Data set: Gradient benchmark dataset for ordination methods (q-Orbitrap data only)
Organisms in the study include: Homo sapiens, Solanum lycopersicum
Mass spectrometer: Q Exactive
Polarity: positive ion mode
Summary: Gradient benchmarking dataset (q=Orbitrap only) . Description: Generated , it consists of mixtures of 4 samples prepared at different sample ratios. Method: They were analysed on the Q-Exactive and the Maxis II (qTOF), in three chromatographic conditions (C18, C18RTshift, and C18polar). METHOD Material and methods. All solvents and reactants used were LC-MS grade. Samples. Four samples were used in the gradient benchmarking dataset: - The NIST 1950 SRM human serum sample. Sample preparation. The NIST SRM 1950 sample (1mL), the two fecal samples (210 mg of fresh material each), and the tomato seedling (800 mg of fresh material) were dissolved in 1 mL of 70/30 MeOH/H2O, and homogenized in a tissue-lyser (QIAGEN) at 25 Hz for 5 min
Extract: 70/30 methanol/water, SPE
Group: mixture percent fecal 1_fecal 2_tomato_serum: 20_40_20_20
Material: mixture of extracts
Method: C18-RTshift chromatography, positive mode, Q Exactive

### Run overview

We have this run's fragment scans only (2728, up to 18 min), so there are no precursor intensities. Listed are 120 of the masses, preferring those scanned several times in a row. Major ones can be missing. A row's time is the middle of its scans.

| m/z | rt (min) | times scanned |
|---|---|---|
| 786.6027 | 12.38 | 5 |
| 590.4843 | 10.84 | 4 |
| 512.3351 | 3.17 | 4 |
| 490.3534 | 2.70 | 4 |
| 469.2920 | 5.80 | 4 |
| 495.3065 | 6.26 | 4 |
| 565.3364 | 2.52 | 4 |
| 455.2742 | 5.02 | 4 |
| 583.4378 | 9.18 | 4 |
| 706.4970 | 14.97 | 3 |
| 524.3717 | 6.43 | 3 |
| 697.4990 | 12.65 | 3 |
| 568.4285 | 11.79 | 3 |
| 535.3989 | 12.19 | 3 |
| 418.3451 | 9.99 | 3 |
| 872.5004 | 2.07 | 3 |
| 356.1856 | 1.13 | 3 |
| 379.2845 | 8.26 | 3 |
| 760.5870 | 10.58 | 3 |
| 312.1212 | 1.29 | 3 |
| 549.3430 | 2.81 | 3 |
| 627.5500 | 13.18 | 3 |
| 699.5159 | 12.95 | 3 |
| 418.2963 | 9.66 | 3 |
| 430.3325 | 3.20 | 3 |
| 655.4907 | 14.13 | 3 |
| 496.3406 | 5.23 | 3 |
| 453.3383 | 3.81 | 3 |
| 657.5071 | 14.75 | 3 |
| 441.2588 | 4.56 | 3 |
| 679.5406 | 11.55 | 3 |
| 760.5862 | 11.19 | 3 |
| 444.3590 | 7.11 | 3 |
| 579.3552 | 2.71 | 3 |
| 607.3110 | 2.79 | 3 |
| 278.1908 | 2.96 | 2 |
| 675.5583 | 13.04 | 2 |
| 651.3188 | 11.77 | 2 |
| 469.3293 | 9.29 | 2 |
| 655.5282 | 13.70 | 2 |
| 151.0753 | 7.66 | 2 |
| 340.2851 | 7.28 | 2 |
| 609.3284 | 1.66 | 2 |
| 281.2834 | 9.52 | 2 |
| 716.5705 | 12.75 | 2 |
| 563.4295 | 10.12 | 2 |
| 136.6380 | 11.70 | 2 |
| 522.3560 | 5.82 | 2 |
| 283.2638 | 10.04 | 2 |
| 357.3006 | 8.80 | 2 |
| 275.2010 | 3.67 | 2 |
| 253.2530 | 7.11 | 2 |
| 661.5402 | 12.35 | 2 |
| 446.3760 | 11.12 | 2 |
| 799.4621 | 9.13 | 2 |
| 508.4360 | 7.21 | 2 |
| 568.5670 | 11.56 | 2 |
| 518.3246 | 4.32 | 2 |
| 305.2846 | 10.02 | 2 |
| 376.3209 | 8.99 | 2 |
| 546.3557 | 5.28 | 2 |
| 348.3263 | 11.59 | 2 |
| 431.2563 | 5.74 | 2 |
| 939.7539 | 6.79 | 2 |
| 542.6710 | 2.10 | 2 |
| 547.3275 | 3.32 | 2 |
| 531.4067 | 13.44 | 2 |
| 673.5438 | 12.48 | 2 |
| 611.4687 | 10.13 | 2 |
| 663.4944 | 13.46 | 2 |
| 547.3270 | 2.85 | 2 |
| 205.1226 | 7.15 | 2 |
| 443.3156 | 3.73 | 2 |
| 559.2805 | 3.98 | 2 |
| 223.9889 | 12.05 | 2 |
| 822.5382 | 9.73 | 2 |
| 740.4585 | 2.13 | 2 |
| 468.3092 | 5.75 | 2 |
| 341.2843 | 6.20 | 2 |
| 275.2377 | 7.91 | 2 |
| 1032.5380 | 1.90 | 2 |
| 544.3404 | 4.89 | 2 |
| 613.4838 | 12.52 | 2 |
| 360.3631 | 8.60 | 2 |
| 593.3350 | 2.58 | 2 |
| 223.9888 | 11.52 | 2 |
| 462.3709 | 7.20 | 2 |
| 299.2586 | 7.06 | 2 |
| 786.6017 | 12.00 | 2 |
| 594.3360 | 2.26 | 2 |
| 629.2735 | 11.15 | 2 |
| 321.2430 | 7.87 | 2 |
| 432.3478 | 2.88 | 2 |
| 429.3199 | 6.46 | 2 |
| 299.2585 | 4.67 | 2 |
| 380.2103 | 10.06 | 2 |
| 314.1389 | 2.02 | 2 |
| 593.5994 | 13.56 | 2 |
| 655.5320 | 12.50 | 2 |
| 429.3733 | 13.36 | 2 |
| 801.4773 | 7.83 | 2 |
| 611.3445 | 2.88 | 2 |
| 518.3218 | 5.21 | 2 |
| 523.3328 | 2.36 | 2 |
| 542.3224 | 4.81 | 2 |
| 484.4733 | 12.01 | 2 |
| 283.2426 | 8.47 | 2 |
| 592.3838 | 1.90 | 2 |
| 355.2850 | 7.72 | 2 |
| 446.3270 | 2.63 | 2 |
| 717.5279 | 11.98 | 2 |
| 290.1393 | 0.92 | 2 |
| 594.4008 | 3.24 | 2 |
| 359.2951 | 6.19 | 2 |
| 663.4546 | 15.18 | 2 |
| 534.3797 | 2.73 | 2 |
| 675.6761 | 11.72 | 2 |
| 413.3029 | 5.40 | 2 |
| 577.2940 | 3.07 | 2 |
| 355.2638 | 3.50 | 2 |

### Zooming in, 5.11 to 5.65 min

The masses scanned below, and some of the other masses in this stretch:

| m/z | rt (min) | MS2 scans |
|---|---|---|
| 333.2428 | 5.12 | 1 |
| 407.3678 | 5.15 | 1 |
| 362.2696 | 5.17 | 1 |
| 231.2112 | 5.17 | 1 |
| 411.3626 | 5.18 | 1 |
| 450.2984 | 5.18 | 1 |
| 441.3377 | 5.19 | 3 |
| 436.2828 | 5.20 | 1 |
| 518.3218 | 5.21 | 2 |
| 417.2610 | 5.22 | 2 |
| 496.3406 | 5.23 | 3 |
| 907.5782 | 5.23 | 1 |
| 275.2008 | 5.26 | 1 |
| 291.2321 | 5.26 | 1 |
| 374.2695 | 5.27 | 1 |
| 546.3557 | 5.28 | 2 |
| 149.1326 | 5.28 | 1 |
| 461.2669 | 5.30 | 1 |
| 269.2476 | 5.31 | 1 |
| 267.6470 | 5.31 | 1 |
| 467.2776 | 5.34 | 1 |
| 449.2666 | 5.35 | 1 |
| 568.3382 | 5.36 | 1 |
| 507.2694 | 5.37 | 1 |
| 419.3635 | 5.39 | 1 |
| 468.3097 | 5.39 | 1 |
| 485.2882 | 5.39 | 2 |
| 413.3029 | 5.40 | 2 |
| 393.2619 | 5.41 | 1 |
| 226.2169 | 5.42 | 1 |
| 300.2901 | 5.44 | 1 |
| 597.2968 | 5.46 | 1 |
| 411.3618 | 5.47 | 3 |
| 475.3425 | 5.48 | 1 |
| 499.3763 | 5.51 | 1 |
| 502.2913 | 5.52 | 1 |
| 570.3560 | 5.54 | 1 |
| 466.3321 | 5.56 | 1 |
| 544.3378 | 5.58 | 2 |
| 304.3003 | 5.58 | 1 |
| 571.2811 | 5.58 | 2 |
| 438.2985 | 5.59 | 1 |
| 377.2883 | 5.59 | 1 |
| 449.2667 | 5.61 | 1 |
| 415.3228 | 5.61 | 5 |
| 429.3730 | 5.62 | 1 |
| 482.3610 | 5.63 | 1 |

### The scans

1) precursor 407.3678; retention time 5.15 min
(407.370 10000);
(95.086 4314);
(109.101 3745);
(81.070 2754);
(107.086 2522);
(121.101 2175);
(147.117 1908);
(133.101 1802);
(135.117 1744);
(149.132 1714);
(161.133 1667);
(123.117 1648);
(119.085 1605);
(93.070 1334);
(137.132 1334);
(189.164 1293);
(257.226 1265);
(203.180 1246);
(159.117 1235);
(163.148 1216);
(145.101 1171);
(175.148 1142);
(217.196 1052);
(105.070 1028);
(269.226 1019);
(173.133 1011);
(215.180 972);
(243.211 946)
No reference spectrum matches. Formula candidates: C30H47+, score 0.90. By mass alone: 147.117 C11H15+, 109.101 C8H13+, 107.086 C8H11+, 95.086 C7H11+, 81.070 C6H9+.

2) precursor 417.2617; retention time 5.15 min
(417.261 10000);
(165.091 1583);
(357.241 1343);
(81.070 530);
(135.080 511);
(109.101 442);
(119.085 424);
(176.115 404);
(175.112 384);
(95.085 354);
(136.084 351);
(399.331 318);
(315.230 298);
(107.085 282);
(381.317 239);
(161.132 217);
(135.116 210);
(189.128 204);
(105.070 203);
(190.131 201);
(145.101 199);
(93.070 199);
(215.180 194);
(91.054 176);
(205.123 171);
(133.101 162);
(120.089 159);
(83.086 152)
Ion formula probably C23H38NaO5+.

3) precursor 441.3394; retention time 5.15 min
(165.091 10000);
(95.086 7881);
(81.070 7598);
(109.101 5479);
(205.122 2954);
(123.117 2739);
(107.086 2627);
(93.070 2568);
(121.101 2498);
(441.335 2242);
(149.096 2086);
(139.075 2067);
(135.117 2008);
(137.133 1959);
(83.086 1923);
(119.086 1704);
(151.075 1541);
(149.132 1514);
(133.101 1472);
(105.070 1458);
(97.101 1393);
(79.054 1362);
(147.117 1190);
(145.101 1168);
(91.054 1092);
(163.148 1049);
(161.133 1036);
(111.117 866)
Likely formula C29H44O3 ([M+H]+, ion C29H45O3+).
Candidates for C29H44O3 [M+H]+, with the chance of each:
  23% Vatiquinone, CC(C)=CCCC(C)=CCCC(C)=CCCC(C)(O)CCC1=C(C)C(=O)C(C)=C(C)C1=O
  13% 13'-hydroxy-alpha-tocotrienol, CC(=CCCC(C)=CCCC(C)=CCCC1(C)CCc2c(C)c(O)c(C)c(C)c2O1)CO
  6% CC(C)=CCCC(C)=CCCC(C)=CCCC1(C)CCc2c(CO)c(O)c(C)c(C)c2O1
  58% something else

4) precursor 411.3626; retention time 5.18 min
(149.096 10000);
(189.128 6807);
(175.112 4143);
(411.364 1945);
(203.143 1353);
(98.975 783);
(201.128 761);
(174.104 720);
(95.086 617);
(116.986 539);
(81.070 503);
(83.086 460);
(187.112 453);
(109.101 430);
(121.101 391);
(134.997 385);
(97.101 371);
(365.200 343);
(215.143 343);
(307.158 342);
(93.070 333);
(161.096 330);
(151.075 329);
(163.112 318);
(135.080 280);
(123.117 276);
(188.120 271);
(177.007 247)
[M+H]+ of C29H46O; a weak lead is CC(C)=CCCC(C)CCCC(C)=CCCC1(C)CCc2cc(C)c(C)c(C)c2O1 or something close to it.
Candidates, with the chance of each:
  9% CC(C)=CCCC(C)CCCC(C)=CCCC1(C)CCc2cc(C)c(C)c(C)c2O1 as [M+H]+
  6% CC(C)=CCCC(C)CCCC(C)CCCC1(C)CCc2c(C)c(O)c(C)c(C)c2O1 as [M+H-H2O]+
  3% CC(C)=CCCC(C)CCCC(C)=CCCC1(C)CCc2c(C)cc(C)c(C)c2O1 as [M+H]+ (in silico)
  82% something else

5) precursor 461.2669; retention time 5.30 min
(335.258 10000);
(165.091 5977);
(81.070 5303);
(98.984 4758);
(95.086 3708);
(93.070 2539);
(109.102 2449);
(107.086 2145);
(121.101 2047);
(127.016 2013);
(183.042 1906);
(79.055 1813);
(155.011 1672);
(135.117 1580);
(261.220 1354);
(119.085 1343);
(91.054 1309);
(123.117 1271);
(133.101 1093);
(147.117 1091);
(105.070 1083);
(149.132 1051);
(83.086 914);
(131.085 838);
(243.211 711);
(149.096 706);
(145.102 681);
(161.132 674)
[M+H]+ of C23H41O7P; a weak lead is CCC=CCC=CCC=CCCCCCCCC(=O)OCC(O)COP(=O)(O)OCC or something close to it.
Candidates for C23H41O7P [M+H]+, with the chance of each:
  25% CCC=CCC=CCC=CCCCCCCCC(=O)OCC(O)COP(=O)(O)OCC
  4% CCC=CCC=CCC=CCCCCCCCC(=O)OC(CO)COP(=O)(O)OCC (in silico)
  71% something else

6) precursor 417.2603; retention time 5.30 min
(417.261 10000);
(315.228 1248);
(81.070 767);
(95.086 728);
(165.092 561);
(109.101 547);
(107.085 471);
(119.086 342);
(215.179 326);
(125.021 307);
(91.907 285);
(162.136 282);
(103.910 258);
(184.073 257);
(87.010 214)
Ion formula probably C23H38NaO5+. This scan alone may not settle the call.

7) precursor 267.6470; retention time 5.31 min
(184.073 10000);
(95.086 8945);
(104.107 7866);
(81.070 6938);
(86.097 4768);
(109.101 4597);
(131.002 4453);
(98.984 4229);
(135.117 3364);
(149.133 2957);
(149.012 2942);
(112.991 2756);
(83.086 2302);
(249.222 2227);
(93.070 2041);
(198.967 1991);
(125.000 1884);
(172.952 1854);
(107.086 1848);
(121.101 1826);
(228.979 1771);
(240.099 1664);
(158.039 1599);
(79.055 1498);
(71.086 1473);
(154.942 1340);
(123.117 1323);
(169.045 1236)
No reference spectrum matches. No formula scored well.

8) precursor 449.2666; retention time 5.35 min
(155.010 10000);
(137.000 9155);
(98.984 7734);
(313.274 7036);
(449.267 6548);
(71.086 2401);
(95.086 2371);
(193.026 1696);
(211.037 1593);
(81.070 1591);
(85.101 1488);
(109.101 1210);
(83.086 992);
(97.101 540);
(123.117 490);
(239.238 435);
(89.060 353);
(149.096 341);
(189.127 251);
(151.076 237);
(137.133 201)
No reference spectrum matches. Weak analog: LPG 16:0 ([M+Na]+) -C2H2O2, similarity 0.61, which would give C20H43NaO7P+. Formula candidates: C22H42O7P+, score 0.36; C27H38NaO4+, score 0.08. By mass alone: 109.101 C8H13+, 95.086 C7H11+, 85.101 C6H13+, 81.070 C6H9+, 71.086 C5H11+.

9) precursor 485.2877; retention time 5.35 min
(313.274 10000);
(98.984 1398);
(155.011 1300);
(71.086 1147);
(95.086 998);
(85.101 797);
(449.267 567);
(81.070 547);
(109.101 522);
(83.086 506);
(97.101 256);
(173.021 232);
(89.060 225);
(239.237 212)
[M+H]+ of C22H45O9P. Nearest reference: LPG 16:0; the fit is partial. The spectrum gives chain length, not branching or attachment site.

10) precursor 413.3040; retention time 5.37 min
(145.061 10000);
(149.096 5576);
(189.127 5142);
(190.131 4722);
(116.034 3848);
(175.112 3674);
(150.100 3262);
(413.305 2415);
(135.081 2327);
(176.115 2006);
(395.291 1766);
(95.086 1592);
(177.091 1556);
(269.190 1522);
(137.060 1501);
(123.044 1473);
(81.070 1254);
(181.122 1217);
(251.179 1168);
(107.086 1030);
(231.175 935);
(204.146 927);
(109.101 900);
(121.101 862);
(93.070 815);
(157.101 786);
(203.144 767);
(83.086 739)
Ion formula probably C27H41O3+. This scan alone may not settle the call.
Candidates, with the chance of each:
  5% CC1CCC2(OC1)OC1CC3C4CC(O)C5CC(O)CCC5(C)C4CCC3(C)C1C2(C)O as [M+H-2H2O]+
  5% CC1COC23OC4CC5C6CCC7CC(=O)CCC7(C)C6CCC5(C)C4C2(C)C3C1 as [M+H]+
  90% something else

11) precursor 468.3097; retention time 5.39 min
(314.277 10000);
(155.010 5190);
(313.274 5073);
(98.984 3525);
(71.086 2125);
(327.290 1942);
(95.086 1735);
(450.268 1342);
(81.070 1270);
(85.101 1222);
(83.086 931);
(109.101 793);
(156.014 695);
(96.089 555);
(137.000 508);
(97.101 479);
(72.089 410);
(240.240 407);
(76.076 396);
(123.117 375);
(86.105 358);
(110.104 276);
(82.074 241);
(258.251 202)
The ion is C22H47NO7P+.

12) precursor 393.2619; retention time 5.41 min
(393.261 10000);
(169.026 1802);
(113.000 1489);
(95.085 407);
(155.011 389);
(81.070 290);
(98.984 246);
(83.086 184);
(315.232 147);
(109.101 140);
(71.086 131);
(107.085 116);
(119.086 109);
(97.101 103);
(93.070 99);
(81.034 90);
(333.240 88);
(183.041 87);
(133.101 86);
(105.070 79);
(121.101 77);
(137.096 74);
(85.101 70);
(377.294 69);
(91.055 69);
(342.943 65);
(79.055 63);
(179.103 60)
Ion formula probably C21H38NaO5+. This ion alone may not settle the call.

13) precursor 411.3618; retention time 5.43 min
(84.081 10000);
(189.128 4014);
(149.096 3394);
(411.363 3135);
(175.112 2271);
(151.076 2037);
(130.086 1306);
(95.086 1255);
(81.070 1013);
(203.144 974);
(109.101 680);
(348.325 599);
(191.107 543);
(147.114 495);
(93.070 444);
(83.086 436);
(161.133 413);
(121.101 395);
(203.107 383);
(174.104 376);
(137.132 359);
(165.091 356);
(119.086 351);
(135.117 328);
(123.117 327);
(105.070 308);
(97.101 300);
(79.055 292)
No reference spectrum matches. No formula scored well. By mass alone: 149.096 C10H13O+, 130.086 C6H12NO2+, 95.086 C7H11+, 84.081 C5H10N+, 81.070 C6H9+. Often a marker: 84.081 (lysine or pipecolate immonium); isomers are possible.

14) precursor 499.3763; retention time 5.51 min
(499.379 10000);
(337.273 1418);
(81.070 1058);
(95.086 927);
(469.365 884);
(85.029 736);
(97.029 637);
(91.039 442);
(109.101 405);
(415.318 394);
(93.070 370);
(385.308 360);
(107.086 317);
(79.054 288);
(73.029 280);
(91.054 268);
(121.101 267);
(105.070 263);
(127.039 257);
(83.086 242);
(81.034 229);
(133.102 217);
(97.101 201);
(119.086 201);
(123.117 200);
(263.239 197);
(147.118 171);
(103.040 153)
Ion formula probably C30H52NaO4+.

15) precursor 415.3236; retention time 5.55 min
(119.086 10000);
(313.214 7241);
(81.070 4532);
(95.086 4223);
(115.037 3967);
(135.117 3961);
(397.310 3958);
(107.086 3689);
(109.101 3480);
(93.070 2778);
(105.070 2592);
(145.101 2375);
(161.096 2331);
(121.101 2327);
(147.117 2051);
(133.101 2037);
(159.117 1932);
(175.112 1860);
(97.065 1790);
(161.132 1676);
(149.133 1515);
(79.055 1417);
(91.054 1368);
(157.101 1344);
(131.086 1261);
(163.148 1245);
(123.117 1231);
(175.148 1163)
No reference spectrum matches. No formula scored well. By mass alone: 119.086 C9H11+, 109.101 C8H13+, 107.086 C8H11+, 95.086 C7H11+, 81.070 C6H9+.

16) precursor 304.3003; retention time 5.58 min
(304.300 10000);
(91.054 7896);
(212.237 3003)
[M]+ of C21H38N; a weak lead is Benzododecinium, CCCCCCCCCCCC[N+](C)(C)Cc1ccccc1 or something close to it. Class: Benzene and substituted derivatives.

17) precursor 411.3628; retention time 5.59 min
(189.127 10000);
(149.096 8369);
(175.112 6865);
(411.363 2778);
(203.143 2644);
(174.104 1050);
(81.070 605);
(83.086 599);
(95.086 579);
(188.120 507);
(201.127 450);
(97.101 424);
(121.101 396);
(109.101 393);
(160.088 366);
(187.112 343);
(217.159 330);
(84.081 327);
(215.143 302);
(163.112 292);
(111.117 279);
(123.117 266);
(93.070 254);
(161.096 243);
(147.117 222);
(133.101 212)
[M+H]+ of C29H46O; a weak lead is CC(C)=CCCC(C)CCCC(C)=CCCC1(C)CCc2cc(C)c(C)c(C)c2O1 or something close to it.
Candidates, with the chance of each:
  9% CC(C)=CCCC(C)CCCC(C)=CCCC1(C)CCc2cc(C)c(C)c(C)c2O1 as [M+H]+
  6% CC(C)=CCCC(C)CCCC(C)CCCC1(C)CCc2c(C)c(O)c(C)c(C)c2O1 as [M+H-H2O]+
  3% CC(C)=CCCC(C)CCCC(C)=CCCC1(C)CCc2c(C)cc(C)c(C)c2O1 as [M+H]+ (in silico)
  82% something else

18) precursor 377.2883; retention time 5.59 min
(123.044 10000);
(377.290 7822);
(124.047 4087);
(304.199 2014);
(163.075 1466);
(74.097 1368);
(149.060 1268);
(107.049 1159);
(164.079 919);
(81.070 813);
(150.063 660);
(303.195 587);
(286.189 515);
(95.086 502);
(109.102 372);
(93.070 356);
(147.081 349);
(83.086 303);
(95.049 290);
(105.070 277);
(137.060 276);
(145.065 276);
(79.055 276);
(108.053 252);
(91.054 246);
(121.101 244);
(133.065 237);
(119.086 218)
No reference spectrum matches. No formula scored well. By mass alone: 123.044 C7H7O2+, 107.049 C7H7O+, 95.086 C7H11+, 81.070 C6H9+, 74.097 C4H12N+.

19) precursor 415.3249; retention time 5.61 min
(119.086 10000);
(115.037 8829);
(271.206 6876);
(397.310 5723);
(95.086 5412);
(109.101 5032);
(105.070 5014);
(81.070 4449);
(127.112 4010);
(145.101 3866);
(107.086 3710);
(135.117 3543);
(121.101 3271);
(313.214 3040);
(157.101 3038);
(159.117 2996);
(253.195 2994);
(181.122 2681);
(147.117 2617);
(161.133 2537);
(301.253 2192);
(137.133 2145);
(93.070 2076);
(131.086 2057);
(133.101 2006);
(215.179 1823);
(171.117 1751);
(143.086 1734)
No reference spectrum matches. No formula scored well. By mass alone: 119.086 C9H11+, 109.101 C8H13+, 105.070 C8H9+, 95.086 C7H11+, 81.070 C6H9+.

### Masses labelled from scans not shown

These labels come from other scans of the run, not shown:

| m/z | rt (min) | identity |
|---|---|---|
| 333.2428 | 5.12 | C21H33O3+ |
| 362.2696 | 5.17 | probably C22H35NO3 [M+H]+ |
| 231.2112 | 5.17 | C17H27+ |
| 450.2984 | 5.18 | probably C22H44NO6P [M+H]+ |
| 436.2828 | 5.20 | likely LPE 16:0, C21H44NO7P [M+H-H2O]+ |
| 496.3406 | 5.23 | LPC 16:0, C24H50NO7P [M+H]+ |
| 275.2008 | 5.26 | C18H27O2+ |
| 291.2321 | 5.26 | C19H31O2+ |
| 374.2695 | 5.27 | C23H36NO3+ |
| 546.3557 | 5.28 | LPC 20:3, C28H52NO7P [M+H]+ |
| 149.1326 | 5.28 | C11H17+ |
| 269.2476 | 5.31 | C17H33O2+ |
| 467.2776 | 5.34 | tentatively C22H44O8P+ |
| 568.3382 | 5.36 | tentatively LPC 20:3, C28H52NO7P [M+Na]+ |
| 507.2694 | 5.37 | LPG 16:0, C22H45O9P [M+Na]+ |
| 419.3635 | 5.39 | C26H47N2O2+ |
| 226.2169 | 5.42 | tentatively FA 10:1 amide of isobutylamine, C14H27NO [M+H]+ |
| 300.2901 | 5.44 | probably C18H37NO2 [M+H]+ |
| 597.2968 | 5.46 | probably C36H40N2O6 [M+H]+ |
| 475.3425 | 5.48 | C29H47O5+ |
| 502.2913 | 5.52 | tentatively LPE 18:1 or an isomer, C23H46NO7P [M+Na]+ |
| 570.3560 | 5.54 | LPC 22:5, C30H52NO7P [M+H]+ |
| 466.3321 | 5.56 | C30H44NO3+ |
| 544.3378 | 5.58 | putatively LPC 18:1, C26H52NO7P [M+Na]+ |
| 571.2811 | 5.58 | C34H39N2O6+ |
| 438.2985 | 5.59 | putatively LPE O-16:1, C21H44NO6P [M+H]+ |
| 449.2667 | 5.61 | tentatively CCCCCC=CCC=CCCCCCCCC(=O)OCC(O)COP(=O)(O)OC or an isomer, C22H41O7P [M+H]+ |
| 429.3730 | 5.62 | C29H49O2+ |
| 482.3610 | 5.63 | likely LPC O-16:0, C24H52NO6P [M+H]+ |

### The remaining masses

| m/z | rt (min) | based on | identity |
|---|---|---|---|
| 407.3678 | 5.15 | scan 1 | unassigned |
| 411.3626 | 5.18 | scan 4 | tentatively CC(C)=CCCC(C)CCCC(C)=CCCC1(C)CCc2cc(C)c(C)c(C)c2O1 or an isomer, C29H46O [M+H]+ |
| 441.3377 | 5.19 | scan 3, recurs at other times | probably C29H44O3 [M+H]+ (perhaps background, or a peak's tail) |
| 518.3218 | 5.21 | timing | probably [M+Na]+ of the molecule that gives 496.3406 (LPC 16:0) |
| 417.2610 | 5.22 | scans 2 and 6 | tentatively C23H38NaO5+ |
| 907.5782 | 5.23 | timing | probably [2M+H]+ of the molecule that gives 436.2828 (likely LPE 16:0) |
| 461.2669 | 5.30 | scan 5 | tentatively CCC=CCC=CCC=CCCCCCCCC(=O)OCC(O)COP(=O)(O)OCC or an isomer, C23H41O7P [M+H]+ |
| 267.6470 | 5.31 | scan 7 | unassigned |
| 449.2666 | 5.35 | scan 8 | unassigned |
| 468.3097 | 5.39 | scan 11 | C22H47NO7P+ |
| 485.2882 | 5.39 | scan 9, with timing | probably [M+H]+ of the molecule that gives 507.2694 (LPG 16:0) |
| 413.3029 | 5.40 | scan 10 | tentatively C27H41O3+ |
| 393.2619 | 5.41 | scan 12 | tentatively C21H38NaO5+ |
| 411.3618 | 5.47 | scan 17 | tentatively CC(C)=CCCC(C)CCCC(C)=CCCC1(C)CCc2cc(C)c(C)c(C)c2O1 or an isomer, C29H46O [M+H]+ |
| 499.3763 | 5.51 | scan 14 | tentatively C30H52NaO4+ |
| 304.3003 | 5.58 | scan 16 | tentatively Benzododecinium or an isomer, C21H38N [M]+, usually a lab contaminant |
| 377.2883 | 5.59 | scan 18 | unassigned |
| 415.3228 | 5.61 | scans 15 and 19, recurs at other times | unassigned (perhaps background, or a peak's tail) |

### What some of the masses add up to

- At 5.20 min, 2 masses probably come from one molecule, likely LPE 16:0 (C21H44NO7P): 436.2828 [M+H-H2O]+ and 907.5782 [2M+H]+.
- At 5.23 min, 2 masses probably come from one molecule, LPC 16:0 (C24H50NO7P): 496.3406 [M+H]+ and 518.3218 [M+Na]+.
- At 5.37 min, 2 masses probably come from one molecule, LPG 16:0 (C22H45O9P): 507.2694 [M+Na]+ and 485.2882 [M+H]+.